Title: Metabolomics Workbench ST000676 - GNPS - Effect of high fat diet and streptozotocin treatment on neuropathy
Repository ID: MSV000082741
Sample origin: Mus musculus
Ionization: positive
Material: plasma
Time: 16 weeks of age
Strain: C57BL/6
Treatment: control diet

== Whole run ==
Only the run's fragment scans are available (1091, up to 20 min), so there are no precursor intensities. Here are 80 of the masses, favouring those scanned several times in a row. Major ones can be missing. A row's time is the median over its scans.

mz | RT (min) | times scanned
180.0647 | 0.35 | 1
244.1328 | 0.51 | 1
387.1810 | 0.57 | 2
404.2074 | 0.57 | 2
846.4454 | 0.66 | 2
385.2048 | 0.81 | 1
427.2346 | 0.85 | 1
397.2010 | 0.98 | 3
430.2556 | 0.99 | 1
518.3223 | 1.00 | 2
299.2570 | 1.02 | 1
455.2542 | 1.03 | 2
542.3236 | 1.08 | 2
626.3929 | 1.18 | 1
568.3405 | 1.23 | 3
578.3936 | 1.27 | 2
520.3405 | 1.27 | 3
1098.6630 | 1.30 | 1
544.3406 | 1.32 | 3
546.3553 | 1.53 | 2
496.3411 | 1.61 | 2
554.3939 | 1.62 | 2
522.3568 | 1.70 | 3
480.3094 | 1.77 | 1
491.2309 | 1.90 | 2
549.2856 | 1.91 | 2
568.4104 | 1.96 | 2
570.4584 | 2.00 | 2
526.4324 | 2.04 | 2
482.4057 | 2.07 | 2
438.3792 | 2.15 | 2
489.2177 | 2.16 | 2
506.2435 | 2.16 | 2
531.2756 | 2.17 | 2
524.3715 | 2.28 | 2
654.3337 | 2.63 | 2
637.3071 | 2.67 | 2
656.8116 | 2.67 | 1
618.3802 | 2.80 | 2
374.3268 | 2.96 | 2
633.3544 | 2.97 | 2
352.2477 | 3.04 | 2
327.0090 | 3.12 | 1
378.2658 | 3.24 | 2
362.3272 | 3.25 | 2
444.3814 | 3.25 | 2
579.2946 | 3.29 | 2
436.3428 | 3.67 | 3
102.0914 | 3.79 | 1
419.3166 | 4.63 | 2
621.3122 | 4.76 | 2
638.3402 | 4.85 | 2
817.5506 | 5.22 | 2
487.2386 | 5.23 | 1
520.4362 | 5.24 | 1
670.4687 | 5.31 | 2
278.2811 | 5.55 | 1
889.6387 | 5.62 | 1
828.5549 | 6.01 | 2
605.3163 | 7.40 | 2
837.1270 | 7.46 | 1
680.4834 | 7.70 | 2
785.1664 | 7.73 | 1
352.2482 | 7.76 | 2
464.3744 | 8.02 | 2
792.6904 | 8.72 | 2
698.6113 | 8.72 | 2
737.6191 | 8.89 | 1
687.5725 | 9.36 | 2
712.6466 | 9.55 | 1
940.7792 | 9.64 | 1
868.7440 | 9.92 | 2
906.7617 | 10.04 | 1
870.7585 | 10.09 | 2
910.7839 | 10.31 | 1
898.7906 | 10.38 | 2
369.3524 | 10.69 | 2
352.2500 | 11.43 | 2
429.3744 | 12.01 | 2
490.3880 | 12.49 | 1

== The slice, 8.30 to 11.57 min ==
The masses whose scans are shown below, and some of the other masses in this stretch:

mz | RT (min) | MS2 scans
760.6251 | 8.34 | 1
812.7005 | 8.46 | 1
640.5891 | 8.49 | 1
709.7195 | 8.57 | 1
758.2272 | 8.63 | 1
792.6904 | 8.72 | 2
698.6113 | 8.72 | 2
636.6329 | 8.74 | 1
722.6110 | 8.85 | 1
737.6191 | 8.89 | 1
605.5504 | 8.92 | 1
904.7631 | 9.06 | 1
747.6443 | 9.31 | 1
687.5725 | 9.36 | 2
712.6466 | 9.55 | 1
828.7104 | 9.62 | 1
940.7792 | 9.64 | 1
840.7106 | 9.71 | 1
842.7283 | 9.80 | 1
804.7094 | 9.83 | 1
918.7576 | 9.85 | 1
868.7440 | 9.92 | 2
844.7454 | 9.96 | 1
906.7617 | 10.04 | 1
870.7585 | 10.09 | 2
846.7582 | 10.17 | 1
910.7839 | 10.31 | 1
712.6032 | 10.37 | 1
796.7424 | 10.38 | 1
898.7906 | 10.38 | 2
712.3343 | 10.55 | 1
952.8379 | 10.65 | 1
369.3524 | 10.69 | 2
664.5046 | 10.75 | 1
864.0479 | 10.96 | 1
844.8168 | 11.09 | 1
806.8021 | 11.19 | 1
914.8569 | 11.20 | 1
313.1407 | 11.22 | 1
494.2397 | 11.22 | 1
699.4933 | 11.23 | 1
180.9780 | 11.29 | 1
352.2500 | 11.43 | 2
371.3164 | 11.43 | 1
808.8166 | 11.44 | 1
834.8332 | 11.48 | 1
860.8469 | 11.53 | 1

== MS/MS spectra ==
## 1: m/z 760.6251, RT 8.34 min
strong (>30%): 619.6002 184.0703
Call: Composition C43H87NO7P+; not identified further. Confidence 0.96. Likely class: Glycerophospholipids.
Peaks: 619.6002: C41H79O3+

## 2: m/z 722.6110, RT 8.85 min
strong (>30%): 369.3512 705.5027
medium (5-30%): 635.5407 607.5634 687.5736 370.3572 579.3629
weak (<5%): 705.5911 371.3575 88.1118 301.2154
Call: Composition C47H80NO4+; not identified further. Confidence 0.98.
Peaks: 301.2154: C20H29O2+; 369.3512: C27H45+; 607.5634: C39H75O4+; 687.5736: C47H75O3+ (loss of H2O + NH3)

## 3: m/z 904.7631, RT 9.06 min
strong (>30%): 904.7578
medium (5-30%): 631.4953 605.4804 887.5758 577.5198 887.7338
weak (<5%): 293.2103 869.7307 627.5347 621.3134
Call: Composition C55H102NO8+; not identified further. Confidence 0.99.
Peaks: 293.2103: C18H29O3+; 577.5198: C37H69O4+; 627.5347: C41H71O4+; 631.4953: C39H67O6+; 887.7338: C55H99O8+ (loss of NH3); 904.7578: C55H102NO8+ (precursor)

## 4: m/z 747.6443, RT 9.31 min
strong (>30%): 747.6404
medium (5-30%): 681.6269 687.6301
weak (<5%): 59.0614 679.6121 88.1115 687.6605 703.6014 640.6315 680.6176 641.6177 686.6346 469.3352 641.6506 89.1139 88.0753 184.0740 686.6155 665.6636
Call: Composition C49H83N2O3+; not identified further. This ion alone may not settle the call. Confidence 0.94.
Peaks: 88.0753: C4H10NO+; 88.1115: C5H14N+; 679.6121: C45H79N2O2+ (loss of C4H4O); 681.6269: C45H81N2O2+ (loss of C4H2O); 687.6301: C48H81NO+•; 703.6014: C48H79O3+ (loss of CH4N2); 747.6404: C49H83N2O3+ (precursor)

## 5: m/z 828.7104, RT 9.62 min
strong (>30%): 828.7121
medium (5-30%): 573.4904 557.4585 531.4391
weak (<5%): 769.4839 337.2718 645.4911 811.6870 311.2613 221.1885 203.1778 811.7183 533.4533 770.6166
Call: Level 4: C52H94NO6+.
Peaks: 203.1778: C15H23+; 221.1885: C15H25O+; 337.2718: C21H37O3+; 531.4391: C34H59O4+; 533.4533: C34H61O4+; 557.4585: C36H61O4+; 645.4911: C39H67NO6+•; 828.7121: C52H94NO6+ (precursor)

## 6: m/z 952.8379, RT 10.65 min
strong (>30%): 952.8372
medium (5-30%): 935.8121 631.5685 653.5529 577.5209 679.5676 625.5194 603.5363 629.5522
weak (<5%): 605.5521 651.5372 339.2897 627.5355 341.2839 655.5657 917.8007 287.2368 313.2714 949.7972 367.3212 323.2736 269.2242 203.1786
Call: Composition C61H110NO6+; not identified further. Confidence 1.00. Likely class: Glycerolipids.
Peaks: 203.1786: C15H23+; 269.2242: C20H29+; 287.2368: C20H31O+; 313.2714: C19H37O3+; 323.2736: C24H35+; 339.2897: C21H39O3+; 341.2839: C24H37O+; 367.3212: C23H43O3+; 625.5194: C41H69O4+; 627.5355: C41H71O4+; 629.5522: C41H73O4+; 651.5372: C43H71O4+; 653.5529: C43H73O4+; 655.5657: C43H75O4+; 679.5676: C45H75O4+; 952.8372: C61H110NO6+ (precursor)

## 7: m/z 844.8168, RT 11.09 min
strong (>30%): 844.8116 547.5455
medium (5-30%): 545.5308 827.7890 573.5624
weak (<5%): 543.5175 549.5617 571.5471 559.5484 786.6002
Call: Ion formula probably C55H106NO4+. This ion alone may not settle the call. Confidence 0.62.
Peaks: 545.5308: C37H69O2+; 547.5455: C37H71O2+; 549.5617: C37H73O2+; 571.5471: C39H71O2+; 573.5624: C39H73O2+; 844.8116: C55H106NO4+ (precursor)

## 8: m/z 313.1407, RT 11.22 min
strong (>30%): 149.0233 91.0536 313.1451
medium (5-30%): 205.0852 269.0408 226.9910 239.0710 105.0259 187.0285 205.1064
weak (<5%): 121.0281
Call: Fragments with one fitting formula: 91.0536 C7H7+. Ranked ion formulas (unconfirmed): C14H21N2O6+, score 0.20. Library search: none.

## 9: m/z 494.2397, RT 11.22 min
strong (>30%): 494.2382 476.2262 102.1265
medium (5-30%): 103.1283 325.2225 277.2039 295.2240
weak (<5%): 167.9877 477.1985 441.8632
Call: Ion formula probably C26H40NO4S2+. Confidence 0.66.
Peaks: 102.1265: C6H16N+; 295.2240: C18H31O3+; 476.2262: C26H38NO3S2+ (loss of H2O); 494.2382: C26H40NO4S2+ (precursor)

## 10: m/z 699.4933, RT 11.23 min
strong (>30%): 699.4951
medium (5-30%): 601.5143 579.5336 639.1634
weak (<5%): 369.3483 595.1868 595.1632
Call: Ion C37H73NaO8P+, likely [M+Na]+ of C37H73O8P; structure open. Confidence 0.81.
Peaks: 579.5336: C35H72NaO4+; 601.5143: C37H70NaO4+ (loss of H3PO4); 699.4951: C37H73NaO8P+ (precursor)

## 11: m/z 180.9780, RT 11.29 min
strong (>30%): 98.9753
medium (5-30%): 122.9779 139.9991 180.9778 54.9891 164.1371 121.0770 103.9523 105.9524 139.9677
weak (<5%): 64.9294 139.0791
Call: Likely inorganic or metal-containing ion. Confidence 0.80.

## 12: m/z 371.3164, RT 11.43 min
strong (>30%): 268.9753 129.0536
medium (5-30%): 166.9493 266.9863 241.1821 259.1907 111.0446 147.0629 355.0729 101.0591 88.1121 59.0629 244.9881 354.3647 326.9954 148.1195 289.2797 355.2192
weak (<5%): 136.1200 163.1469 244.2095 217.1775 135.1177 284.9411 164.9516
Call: Fragments with one fitting formula: 111.0446 C6H7O2+, 88.1121 C5H14N+. No confident formula. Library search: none.

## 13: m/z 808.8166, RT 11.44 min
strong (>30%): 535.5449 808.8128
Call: Ion C52H106NO4+, likely [M+NH4]+ of C52H102O4; structure open. Confidence 0.82.
Peaks: 535.5449: C36H71O2+; 808.8128: C52H106NO4+ (precursor)
Ranked candidates for C52H102O4 [M+NH4]+: 2-hexadecanoyloxyicosyl hexadecanoate, CCCCCCCCCCCCCCCCCCC(COC(=O)CCCCCCCCCCCCCCC)OC(=O)CCCCCCCCCCCCCCC, p=14%; CCCCCCCCCCCCCCCCCCOC(=O)CCCCCCCCCCC(CCCCCC)OC(=O)CCCCCCCCCCCCCCC (in silico), p=3%; none of these, p=83%

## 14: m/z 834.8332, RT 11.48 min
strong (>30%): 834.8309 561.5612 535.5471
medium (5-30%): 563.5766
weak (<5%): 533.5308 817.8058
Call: Ion formula probably C54H108NO4+. Confidence 0.63. Likely class: Fatty Acyls.
Peaks: 533.5308: C36H69O2+; 535.5471: C36H71O2+; 561.5612: C38H73O2+; 563.5766: C38H75O2+; 834.8309: C54H108NO4+ (precursor)

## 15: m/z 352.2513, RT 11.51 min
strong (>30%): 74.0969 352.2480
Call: Ion formula probably C20H34NO4+. A better scan would help confirm this. Confidence 0.75.
Peaks: 74.0969: C4H12N+; 352.2480: C20H34NO4+ (precursor)

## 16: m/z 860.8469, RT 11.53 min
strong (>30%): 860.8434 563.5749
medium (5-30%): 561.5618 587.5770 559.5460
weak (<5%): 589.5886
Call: Ion formula probably C56H110NO4+. Confidence 0.57.
Peaks: 559.5460: C38H71O2+; 561.5618: C38H73O2+; 563.5749: C38H75O2+; 587.5770: C40H75O2+; 589.5886: C40H77O2+; 860.8434: C56H110NO4+ (precursor)
Ranked candidates for C56H106O4 [M+NH4]+: CCCCCC=CCC=CCCCCCCCC(=O)OCCCCCCCCCCCCCCCCCCCCCCCCCCCCCCCCCCCCCC(=O)O, p=48%; none of these, p=52%

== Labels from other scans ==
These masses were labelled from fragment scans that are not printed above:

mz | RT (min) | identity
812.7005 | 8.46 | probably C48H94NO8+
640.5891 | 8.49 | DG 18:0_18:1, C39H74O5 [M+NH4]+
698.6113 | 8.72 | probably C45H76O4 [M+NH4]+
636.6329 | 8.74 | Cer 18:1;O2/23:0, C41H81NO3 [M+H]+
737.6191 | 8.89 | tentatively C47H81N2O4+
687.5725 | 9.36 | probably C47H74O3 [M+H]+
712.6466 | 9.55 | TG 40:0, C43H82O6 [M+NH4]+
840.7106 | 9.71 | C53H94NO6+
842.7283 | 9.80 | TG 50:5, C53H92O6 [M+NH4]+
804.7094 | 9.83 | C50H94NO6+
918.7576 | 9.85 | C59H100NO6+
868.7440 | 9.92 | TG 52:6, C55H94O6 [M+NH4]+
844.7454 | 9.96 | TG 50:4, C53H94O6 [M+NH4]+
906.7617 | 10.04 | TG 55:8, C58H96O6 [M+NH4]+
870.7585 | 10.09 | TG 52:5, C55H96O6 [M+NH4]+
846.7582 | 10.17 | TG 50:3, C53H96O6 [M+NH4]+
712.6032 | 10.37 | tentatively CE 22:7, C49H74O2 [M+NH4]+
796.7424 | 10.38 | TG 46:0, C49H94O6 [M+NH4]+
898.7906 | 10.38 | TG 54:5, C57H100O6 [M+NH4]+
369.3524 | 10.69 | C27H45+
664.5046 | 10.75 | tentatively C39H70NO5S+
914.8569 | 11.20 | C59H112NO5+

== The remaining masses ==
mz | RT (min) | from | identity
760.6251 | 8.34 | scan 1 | C43H87NO7P+
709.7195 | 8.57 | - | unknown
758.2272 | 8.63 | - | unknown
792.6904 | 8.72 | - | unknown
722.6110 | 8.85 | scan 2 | C47H80NO4+
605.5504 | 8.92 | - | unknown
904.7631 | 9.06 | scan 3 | C55H102NO8+
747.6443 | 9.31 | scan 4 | probably C49H83N2O3+
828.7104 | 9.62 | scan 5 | C52H94NO6+
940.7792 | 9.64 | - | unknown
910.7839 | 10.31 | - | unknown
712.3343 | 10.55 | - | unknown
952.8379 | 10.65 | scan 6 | C61H110NO6+
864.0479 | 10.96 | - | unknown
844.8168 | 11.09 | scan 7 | tentatively C55H106NO4+
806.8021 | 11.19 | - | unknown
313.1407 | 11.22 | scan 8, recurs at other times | unknown (perhaps background, or a peak's tail)
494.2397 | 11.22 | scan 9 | tentatively C26H40NO4S2+
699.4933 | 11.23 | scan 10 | probably C37H73O8P [M+Na]+
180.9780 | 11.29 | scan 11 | probably an inorganic or metal-containing ion
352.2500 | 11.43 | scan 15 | tentatively C20H34NO4+
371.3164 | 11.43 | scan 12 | unknown
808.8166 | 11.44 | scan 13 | probably C52H102O4 [M+NH4]+
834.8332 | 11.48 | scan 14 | tentatively C54H108NO4+
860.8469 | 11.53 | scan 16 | tentatively C56H110NO4+